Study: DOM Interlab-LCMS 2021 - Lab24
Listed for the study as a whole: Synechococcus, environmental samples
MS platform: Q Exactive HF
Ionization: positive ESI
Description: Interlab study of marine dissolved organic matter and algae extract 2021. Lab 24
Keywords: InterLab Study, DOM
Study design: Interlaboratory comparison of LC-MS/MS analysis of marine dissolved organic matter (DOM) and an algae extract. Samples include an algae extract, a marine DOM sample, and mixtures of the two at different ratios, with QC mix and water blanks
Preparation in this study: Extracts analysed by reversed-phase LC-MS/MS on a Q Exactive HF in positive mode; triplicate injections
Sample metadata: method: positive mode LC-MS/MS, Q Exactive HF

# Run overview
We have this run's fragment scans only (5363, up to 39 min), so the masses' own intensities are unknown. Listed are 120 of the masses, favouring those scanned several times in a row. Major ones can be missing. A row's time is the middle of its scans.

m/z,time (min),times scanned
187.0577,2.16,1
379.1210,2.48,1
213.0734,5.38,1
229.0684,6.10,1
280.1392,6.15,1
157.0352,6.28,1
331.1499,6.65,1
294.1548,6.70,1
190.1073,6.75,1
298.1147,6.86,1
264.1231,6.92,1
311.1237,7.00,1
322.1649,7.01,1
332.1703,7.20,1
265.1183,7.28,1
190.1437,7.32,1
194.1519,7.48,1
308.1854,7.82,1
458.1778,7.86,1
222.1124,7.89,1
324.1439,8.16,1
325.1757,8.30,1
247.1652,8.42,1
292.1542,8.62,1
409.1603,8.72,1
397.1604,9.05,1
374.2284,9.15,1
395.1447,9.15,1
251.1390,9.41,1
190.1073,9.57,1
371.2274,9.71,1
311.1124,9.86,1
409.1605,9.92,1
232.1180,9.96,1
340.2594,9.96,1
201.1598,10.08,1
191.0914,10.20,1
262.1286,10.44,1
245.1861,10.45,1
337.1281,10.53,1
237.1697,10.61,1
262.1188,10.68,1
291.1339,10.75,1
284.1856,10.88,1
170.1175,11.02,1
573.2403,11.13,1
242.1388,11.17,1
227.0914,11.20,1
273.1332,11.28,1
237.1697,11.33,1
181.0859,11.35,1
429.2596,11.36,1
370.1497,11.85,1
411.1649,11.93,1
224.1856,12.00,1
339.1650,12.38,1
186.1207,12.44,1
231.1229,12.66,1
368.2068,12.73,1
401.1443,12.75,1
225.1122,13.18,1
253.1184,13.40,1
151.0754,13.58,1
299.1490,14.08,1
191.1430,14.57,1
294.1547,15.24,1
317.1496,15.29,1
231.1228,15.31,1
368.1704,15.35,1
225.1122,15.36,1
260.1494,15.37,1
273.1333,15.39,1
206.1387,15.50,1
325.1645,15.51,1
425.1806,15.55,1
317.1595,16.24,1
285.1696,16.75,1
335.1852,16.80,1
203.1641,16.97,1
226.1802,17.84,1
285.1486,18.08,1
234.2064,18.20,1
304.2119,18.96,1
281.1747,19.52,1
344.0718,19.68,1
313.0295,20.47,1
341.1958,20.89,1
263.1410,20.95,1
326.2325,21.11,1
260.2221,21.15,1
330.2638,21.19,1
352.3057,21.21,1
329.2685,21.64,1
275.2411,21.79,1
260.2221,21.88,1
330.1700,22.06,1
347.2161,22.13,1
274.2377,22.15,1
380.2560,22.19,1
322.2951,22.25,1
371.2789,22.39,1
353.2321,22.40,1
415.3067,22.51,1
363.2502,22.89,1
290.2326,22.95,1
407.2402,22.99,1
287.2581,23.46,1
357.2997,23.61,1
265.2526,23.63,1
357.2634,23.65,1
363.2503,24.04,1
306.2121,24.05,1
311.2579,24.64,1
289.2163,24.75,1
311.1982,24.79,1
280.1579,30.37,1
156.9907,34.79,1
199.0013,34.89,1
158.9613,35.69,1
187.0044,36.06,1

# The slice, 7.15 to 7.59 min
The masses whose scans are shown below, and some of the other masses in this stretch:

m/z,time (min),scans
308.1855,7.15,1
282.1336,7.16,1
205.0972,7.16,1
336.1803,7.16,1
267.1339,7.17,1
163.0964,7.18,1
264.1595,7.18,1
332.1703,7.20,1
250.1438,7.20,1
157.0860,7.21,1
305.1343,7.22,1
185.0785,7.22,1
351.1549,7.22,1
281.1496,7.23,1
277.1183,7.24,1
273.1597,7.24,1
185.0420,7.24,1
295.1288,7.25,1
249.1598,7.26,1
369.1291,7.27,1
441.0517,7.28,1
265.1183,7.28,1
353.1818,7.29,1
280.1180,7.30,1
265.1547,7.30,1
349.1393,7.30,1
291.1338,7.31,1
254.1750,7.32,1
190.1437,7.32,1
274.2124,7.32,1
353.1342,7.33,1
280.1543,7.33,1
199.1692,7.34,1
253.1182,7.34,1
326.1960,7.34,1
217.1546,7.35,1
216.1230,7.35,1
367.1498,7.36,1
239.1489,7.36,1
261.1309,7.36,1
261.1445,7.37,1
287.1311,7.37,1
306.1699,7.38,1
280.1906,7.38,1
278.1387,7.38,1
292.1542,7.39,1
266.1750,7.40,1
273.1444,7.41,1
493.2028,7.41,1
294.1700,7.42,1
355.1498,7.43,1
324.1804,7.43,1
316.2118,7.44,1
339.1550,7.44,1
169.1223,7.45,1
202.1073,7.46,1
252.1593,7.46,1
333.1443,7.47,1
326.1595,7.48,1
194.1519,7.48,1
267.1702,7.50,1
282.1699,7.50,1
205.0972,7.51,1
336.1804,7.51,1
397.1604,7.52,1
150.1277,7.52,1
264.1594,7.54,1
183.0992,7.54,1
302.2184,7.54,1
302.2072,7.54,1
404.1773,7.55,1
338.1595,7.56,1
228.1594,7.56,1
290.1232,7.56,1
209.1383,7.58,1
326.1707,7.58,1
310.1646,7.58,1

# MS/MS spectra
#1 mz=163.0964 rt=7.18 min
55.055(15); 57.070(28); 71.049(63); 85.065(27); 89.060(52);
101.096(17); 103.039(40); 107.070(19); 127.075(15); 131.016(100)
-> Precursor loses 2 H2O to 127.075. Fragments: 103.039 C4H7O3+, 89.060 C4H9O2+, 71.049 C4H7O+. Ion C7H15O4+, likely [M+H]+ of C7H14O4; structure open. (p = 0.97)

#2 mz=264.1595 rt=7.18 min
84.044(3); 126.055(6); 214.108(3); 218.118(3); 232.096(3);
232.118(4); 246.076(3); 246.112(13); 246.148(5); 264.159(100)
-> Precursor loses H2O to 246.148, C2H6O to 218.118. Assigned product ions: 246.148 C15H20NO2+, 218.118 C13H16NO2+, 126.055 C6H8NO2+. Best ion formula, uncertain: C15H22NO3+.

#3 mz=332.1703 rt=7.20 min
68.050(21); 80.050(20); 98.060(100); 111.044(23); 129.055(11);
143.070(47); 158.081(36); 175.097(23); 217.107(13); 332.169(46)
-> Peaks explained: 143.070 C7H11O3+, 98.060 C5H8NO+. Ion C15H26NO7+, likely [M+H]+ of C15H25NO7; structure open. (p = 0.80)

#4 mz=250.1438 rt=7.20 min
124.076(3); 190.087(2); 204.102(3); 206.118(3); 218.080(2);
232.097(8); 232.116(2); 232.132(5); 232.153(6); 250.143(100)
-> Precursor loses H2O to 232.132, C2H6O to 204.102. Best ion formula, uncertain: C14H20NO3+.

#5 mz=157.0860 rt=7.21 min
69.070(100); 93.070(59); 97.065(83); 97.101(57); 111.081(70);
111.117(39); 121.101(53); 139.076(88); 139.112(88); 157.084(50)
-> Precursor loses H2O to 139.076, CH2O2 to 111.081, C2H4O2 to 97.065, CH2O2 + H2O to 93.070. Low-mass fragments fit 139.076 C8H11O2+, 111.081 C7H11O+, 97.065 C6H9O+, 93.070 C7H9+, 69.070 C5H9+. No confident formula. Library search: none.

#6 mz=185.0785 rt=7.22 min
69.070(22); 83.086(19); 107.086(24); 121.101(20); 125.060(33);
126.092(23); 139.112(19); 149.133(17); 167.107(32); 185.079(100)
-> Low-mass fragments fit 83.086 C6H11+, 69.070 C5H9+. No confident formula. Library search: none.

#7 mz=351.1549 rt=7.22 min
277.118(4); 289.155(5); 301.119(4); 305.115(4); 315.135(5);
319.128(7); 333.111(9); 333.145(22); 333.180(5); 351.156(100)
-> Precursor loses H2O to 333.145, CH4O to 319.128, 2 H2O to 315.135. Peaks explained: 333.145 C17H21N2O5+, 315.135 C17H19N2O4+, 289.155 C16H21N2O3+. Ion C17H23N2O6+, likely [M+H]+ of C17H22N2O6; structure open. (p = 0.76)

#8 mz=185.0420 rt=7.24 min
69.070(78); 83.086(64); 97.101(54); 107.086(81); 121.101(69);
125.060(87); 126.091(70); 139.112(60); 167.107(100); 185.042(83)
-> No confident formula. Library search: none.

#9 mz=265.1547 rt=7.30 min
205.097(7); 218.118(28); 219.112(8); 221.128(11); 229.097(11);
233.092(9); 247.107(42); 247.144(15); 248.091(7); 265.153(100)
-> Precursor loses H2O to 247.144, C2H6O to 219.112. No confident formula. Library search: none.

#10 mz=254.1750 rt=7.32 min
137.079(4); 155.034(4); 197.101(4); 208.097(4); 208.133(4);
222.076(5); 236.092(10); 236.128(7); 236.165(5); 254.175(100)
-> Precursor loses H2O to 236.165, C2H6O to 208.133. Best ion formula, uncertain: C14H24NO3+. The call may need more than this one scan.

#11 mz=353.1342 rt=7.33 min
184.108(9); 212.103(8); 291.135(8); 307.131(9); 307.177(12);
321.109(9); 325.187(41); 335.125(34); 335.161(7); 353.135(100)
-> Precursor loses CH4O to 321.109. Best ion formula, uncertain: C16H21N2O7+. A better scan would help confirm this.

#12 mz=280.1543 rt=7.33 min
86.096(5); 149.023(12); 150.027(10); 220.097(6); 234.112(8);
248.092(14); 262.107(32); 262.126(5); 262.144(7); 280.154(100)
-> Precursor loses H2O to 262.144, C2H6O to 234.112. Fragment formulas: 262.144 C15H20NO3+, 234.112 C13H16NO3+, 149.023 C8H5O3+. Best ion formula, uncertain: C15H22NO4+.

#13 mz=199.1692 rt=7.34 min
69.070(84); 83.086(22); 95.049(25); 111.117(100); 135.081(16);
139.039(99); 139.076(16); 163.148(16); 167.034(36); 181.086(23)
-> Precursor loses 2 H2O to 163.148. Ion C12H23O2+, likely [M+H]+ of C12H22O2; structure open. (p = 0.76)

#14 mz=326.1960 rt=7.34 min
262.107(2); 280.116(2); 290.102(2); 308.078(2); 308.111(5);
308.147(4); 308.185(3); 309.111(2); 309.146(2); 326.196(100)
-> Precursor loses H2O to 308.185. No confident formula. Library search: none.

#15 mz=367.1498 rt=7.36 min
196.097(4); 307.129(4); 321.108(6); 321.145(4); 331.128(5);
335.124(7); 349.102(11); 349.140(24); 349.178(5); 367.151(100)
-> Precursor loses H2O to 349.140, CH4O to 335.124, 2 H2O to 331.128, C2H6O to 321.108. Assigned product ions: 349.140 C17H21N2O6+, 335.124 C16H19N2O6+, 331.128 C17H19N2O5+, 321.108 C15H17N2O6+, 307.129 C15H19N2O5+, 196.097 C10H14NO3+. Ion C17H23N2O7+, likely [M+H]+ of C17H22N2O7; structure open. (p = 0.78)

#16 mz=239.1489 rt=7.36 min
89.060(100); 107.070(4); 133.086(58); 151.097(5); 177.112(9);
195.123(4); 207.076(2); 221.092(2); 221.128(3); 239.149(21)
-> [M+H]+ of C10H22O6, probably pentaethylene glycol, OCCOCCOCCOCCOCCO. (p = 0.84).
Structure candidates for C10H22O6 [M+H]+, most likely first: 84% pentaethylene glycol, OCCOCCOCCOCCOCCO | 16% other

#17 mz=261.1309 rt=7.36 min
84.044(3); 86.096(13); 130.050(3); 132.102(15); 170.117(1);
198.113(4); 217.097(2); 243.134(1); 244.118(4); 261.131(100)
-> Comes out with scan 16, and together they fit one molecule, C10H22O6, as [M+H]+ there and [M+Na]+ here. From this scan alone: Low-mass fragments fit 170.117 C9H16NO2+, 132.102 C6H14NO2+, 86.096 C5H12N+, 84.044 C4H6NO+. Possible markers: 86.096 (leucine or isoleucine immonium), 84.044 (glutamate or glutamine fragment). No confident formula. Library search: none.

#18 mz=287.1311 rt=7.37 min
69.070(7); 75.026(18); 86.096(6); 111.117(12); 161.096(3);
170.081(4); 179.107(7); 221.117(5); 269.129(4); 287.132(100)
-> Low-mass fragments fit 111.117 C8H15+, 86.096 C5H12N+, 69.070 C5H9+. Possible markers: 86.096 (leucine or isoleucine immonium). No confident formula. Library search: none.

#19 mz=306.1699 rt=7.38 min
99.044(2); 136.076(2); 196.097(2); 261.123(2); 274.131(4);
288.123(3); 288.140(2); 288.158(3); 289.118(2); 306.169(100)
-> Precursor loses H2O to 288.158. Assigned ions: 196.097 C10H14NO3+, 136.076 C8H10NO+, 99.044 C5H7O2+. Best ion formula, uncertain: C17H24NO4+. (p = 0.54)

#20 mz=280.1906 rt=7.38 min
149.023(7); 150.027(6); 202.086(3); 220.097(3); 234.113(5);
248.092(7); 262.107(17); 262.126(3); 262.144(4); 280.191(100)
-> Best ion formula, uncertain: C16H26NO3+. The call may need more than this one scan.

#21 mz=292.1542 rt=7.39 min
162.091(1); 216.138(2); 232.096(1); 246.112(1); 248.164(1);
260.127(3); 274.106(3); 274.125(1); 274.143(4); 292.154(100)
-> Precursor loses H2O to 274.143, CH4O to 260.127, CO2 to 248.164, C2H6O to 246.112. The ion is C16H22NO4+.

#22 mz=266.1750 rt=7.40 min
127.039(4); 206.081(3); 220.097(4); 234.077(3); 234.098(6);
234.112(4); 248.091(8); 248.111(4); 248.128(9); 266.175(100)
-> Best ion formula, uncertain: C15H24NO3+.

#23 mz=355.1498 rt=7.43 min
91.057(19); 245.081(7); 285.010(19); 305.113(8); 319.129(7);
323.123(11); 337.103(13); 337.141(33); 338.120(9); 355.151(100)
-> Precursor loses H2O to 337.141, CH4O to 323.123, 2 H2O to 319.129. Best ion formula, uncertain: C16H23N2O7+. (p = 0.56)

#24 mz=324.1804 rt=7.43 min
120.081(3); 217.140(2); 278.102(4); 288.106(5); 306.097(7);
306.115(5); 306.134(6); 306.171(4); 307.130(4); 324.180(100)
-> Precursor loses H2O to 306.171. Low-mass fragments fit 120.081 C8H10N+. Possible markers: 120.081 (phenylalanine immonium). No confident formula. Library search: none.

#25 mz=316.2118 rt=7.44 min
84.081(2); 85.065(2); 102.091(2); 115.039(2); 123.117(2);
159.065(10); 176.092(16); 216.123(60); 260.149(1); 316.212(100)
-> [M+H]+ of C16H29NO5; best candidate, uncertain: COC(=O)CCC(=O)OCCN1C(C)(C)CC(O)CC1(C)C. (p = 0.66).
Structure candidates for C16H29NO5 [M+H]+, most likely first: 66% COC(=O)CCC(=O)OCCN1C(C)(C)CC(O)CC1(C)C | 6% C=C(CC(=O)OC)OOCCN1C(C)(C)CC(O)CC1(C)C | 3% COC(=O)CCC(=O)OCCN1C(C)(C)CCC(O)C1(C)C | 25% other

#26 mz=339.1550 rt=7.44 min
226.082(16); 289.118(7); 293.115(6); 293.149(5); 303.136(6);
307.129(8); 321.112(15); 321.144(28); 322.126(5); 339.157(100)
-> Precursor loses H2O to 321.144, CH4O to 307.129, CH2O2 to 293.149. Best ion formula, uncertain: C16H23N2O6+.

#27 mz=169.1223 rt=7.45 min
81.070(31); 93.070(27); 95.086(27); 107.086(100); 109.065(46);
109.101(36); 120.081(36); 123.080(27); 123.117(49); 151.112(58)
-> Precursor loses H2O to 151.112, CH2O2 to 123.117, C2H6O to 123.080, C2H4O2 to 109.101. Formula candidates: C10H17O2+ 0.95. Under C10H17O2+: assigned product ions: 151.112 C10H15O+, 107.086 C8H11+. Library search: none.

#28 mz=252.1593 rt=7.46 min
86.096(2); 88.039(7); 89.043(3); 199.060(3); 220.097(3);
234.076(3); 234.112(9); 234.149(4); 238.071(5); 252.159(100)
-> Precursor loses H2O to 234.149. Best ion formula, uncertain: C14H22NO3+.

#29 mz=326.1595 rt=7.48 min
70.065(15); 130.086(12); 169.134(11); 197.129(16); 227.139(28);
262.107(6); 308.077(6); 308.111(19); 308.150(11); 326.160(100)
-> Precursor loses H2O to 308.150. The ion is C16H24NO6+. A better scan would help confirm this.

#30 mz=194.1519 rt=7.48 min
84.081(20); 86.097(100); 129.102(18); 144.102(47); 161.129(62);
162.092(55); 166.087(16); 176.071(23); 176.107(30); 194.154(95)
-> Fragments: 86.097 C5H12N+, 84.081 C5H10N+. Ion C12H20NO+, likely [M+H]+ of C12H19NO; structure open.

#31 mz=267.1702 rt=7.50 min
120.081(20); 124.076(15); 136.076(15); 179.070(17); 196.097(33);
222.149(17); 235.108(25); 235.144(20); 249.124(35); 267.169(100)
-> Precursor loses CH4O to 235.144, CH3NO to 222.149. Low-mass fragments fit 136.076 C8H10NO+, 124.076 C7H10NO+, 120.081 C8H10N+. Possible markers: 136.076 (tyrosine immonium), 120.081 (phenylalanine immonium). No confident formula. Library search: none.

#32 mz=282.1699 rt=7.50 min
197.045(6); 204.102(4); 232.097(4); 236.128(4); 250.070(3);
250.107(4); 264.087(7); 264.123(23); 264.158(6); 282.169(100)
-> Precursor loses C2H6O to 236.128. Fragments: 236.128 C13H18NO3+, 204.102 C12H14NO2+. Ion C15H24NO4+, likely [M+H]+ of C15H23NO4; structure open.

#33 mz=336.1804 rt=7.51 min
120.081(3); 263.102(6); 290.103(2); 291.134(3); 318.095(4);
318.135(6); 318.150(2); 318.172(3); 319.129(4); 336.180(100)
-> Best ion formula, uncertain: C18H26NO5+. The call may need more than this one scan.

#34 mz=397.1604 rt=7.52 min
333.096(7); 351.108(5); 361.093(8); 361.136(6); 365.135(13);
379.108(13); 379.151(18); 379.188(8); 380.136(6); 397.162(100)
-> Precursor loses H2O to 379.151, CH4O to 365.135. No confident formula. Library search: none.

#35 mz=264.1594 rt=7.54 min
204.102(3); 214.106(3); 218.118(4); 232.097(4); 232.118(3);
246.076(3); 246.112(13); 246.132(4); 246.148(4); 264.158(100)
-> Elutes with scan 32, and together they fit one molecule, C15H23NO4, as [M+H]+ there and [M+H-H2O]+ here. So this ion is probably C15H22NO3+.

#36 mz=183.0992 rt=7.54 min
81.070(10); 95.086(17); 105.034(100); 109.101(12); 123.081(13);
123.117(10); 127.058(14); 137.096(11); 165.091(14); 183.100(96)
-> No confident formula. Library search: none.

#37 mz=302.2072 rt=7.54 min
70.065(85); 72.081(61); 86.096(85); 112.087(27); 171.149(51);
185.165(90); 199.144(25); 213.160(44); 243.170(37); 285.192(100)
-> Ion C14H28N3O4+, likely [M+H]+ of C14H27N3O4; structure open. A better scan would help confirm this. (p = 0.91).
Structure candidates for C14H27N3O4 [M+H]+, most likely first: 6% Leu-Val-Ala, CC(C)CC(N)C(=O)NC(C(=O)NC(C)C(=O)O)C(C)C | 3% Ile-Val-Ala, CCC(C)C(N)C(=O)NC(C(=O)NC(C)C(=O)O)C(C)C | 3% Val-Leu-Ala, CC(C)CC(NC(=O)C(N)C(C)C)C(=O)NC(C)C(=O)O | 88% other

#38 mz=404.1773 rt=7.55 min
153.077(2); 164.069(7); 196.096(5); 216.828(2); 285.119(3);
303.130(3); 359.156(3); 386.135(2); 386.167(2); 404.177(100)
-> Precursor loses H2O to 386.167, CH3NO to 359.156. Low-mass fragments fit 153.077 C6H9N4O+. Formula candidates: C15H26N5O8+ 0.34. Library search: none.

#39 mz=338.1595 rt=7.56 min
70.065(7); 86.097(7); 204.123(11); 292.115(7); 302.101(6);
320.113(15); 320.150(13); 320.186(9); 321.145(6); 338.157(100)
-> Best ion formula, uncertain: C17H24NO6+. Another ion of the same compound would help confirm this. (p = 0.62)

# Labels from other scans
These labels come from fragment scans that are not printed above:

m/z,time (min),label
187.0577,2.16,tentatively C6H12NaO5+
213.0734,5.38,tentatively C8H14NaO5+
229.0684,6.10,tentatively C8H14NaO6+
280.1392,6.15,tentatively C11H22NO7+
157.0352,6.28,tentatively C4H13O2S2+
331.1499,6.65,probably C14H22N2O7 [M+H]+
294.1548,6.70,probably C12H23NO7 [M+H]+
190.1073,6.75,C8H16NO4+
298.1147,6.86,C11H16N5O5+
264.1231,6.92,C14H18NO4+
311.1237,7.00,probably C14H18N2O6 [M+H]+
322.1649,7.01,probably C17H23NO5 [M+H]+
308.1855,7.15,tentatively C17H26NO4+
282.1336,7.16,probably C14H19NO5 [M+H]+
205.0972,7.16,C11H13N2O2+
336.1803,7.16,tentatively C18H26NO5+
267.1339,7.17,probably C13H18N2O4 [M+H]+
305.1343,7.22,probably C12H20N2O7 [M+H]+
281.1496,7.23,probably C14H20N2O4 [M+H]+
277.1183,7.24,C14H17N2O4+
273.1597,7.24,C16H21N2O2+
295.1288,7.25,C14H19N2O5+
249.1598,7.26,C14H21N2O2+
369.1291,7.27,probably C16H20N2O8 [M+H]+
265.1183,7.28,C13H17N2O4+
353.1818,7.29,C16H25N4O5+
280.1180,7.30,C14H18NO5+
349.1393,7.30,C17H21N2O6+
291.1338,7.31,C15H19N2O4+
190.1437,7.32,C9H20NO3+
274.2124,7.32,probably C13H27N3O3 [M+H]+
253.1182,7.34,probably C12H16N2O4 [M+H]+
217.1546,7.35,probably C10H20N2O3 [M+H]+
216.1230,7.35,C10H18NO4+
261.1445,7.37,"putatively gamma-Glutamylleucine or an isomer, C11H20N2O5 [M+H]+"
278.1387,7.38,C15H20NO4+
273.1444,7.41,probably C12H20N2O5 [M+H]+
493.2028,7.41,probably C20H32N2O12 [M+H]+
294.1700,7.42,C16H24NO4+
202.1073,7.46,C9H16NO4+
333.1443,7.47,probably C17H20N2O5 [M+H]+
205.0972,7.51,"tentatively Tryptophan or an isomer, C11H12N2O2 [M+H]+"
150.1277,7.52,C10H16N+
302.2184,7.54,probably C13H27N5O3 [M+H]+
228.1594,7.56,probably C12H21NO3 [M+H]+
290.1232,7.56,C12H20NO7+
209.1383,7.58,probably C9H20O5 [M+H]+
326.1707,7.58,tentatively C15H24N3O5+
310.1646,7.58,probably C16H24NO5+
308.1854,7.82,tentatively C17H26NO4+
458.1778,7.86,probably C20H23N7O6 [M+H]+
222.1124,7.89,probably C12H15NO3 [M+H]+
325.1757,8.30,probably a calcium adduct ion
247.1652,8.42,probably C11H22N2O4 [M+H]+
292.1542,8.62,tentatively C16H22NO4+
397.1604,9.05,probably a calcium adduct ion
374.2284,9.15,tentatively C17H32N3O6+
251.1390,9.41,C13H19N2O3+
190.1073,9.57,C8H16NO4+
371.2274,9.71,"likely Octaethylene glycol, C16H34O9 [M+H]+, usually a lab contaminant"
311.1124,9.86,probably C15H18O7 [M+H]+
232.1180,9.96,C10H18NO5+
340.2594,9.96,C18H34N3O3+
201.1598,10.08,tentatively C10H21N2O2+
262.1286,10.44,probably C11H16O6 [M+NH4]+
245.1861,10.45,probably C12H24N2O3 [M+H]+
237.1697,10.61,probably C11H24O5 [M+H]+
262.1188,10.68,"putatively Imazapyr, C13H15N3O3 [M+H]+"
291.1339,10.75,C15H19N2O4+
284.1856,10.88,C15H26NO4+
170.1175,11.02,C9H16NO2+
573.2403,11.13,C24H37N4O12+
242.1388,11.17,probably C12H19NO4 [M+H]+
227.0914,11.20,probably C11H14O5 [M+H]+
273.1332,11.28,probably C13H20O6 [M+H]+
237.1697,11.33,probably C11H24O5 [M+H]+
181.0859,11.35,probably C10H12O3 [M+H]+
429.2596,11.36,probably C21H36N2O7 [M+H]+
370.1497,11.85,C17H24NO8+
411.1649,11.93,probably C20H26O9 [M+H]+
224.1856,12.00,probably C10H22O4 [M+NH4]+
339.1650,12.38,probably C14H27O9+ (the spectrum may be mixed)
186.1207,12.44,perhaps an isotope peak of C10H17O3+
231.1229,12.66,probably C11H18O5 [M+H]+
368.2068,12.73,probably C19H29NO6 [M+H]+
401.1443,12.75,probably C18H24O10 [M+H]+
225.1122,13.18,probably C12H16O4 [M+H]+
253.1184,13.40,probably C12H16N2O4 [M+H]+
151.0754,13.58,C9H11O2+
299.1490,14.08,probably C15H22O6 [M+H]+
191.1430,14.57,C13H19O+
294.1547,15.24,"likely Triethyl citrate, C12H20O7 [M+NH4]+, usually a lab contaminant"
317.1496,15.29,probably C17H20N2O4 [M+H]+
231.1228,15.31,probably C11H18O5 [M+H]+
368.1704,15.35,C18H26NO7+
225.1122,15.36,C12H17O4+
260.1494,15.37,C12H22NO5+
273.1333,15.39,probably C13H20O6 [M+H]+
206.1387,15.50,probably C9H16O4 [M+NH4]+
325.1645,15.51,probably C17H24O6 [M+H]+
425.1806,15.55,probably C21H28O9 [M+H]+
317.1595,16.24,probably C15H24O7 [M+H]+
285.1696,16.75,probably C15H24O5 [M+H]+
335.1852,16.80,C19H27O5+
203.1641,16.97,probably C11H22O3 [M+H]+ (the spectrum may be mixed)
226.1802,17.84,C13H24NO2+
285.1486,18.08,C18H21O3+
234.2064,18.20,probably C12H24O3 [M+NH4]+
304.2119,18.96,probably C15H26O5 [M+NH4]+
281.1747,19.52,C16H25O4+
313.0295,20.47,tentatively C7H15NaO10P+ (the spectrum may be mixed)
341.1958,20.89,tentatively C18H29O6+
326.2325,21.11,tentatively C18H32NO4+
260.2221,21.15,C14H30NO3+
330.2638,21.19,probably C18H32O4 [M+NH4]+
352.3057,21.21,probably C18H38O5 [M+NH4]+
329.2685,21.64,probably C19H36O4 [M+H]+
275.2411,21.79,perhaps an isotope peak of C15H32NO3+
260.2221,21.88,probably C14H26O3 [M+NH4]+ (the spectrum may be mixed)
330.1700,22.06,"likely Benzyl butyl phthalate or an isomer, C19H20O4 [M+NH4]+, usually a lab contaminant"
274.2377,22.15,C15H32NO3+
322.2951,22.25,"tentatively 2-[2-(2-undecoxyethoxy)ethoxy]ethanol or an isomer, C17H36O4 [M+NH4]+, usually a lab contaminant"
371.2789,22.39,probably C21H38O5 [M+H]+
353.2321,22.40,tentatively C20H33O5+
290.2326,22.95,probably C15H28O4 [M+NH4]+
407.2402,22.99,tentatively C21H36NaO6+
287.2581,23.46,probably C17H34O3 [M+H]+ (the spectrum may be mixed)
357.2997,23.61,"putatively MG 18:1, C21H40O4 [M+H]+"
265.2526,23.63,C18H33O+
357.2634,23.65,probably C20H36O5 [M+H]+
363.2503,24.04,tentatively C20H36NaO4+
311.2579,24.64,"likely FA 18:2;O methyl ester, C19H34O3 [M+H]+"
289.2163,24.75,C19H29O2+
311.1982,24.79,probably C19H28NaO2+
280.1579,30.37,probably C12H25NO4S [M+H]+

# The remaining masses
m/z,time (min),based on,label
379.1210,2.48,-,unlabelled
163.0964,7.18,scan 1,probably C7H14O4 [M+H]+
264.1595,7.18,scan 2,tentatively C15H22NO3+
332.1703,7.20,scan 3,probably C15H25NO7 [M+H]+
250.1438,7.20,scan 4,tentatively C14H20NO3+
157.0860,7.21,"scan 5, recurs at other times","unlabelled (perhaps background, or a peak's tail)"
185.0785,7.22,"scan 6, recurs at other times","unlabelled (perhaps background, or a peak's tail)"
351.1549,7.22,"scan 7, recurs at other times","probably C17H22N2O6 [M+H]+ (perhaps background, or a peak's tail)"
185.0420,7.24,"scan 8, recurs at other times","unlabelled (perhaps background, or a peak's tail)"
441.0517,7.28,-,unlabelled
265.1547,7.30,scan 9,unlabelled
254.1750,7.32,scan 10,tentatively C14H24NO3+
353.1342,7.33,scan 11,tentatively C16H21N2O7+
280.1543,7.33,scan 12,tentatively C15H22NO4+
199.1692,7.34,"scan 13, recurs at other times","probably C12H22O2 [M+H]+ (perhaps background, or a peak's tail)"
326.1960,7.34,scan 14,unlabelled
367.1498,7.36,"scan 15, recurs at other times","probably C17H22N2O7 [M+H]+ (perhaps background, or a peak's tail)"
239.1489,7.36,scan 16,"likely pentaethylene glycol, C10H22O6 [M+H]+, usually a lab contaminant"
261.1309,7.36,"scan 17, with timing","probably [M+Na]+ of the molecule that gives 239.1489 (likely pentaethylene glycol), usually a lab contaminant"
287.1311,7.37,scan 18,unlabelled
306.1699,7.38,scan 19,tentatively C17H24NO4+
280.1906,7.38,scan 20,tentatively C16H26NO3+
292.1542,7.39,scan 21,probably C16H22NO4+
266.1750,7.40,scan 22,tentatively C15H24NO3+
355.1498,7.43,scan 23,tentatively C16H23N2O7+
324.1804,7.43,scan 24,unlabelled
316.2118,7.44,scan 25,"tentatively COC(=O)CCC(=O)OCCN1C(C)(C)CC(O)CC1(C)C, C16H29NO5 [M+H]+, usually a lab contaminant"
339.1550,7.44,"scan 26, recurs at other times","tentatively C16H23N2O6+ (perhaps background, or a peak's tail)"
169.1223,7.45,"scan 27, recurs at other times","unlabelled (perhaps background, or a peak's tail)"
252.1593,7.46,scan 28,tentatively C14H22NO3+
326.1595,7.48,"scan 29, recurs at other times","probably C16H24NO6+ (perhaps background, or a peak's tail)"
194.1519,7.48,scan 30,probably C12H19NO [M+H]+
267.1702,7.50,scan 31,unlabelled
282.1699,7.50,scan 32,probably C15H23NO4 [M+H]+
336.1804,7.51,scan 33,tentatively C18H26NO5+
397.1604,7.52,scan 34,unlabelled
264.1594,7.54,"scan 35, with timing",probably [M+H-H2O]+ of the molecule that gives 282.1699 (C15H23NO4)
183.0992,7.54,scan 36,unlabelled
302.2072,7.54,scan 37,probably C14H27N3O4 [M+H]+
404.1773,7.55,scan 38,unlabelled
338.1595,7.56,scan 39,tentatively C17H24NO6+
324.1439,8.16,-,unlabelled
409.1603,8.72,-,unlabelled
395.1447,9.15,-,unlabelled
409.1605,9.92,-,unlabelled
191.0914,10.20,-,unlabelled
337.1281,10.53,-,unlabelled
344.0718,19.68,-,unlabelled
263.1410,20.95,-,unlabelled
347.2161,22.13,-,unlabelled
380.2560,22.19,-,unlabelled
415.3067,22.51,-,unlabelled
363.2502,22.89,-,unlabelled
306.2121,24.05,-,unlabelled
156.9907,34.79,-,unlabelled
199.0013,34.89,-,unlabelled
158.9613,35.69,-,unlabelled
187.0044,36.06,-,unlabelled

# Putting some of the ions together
- At 7.36 min, 2 masses probably come from one molecule, likely pentaethylene glycol (C10H22O6), usually a lab contaminant: 239.1489 [M+H]+ and 261.1309 [M+Na]+.
- At 7.50 min, 2 masses probably come from one molecule, C15H23NO4: 282.1699 [M+H]+ and 264.1594 [M+H-H2O]+.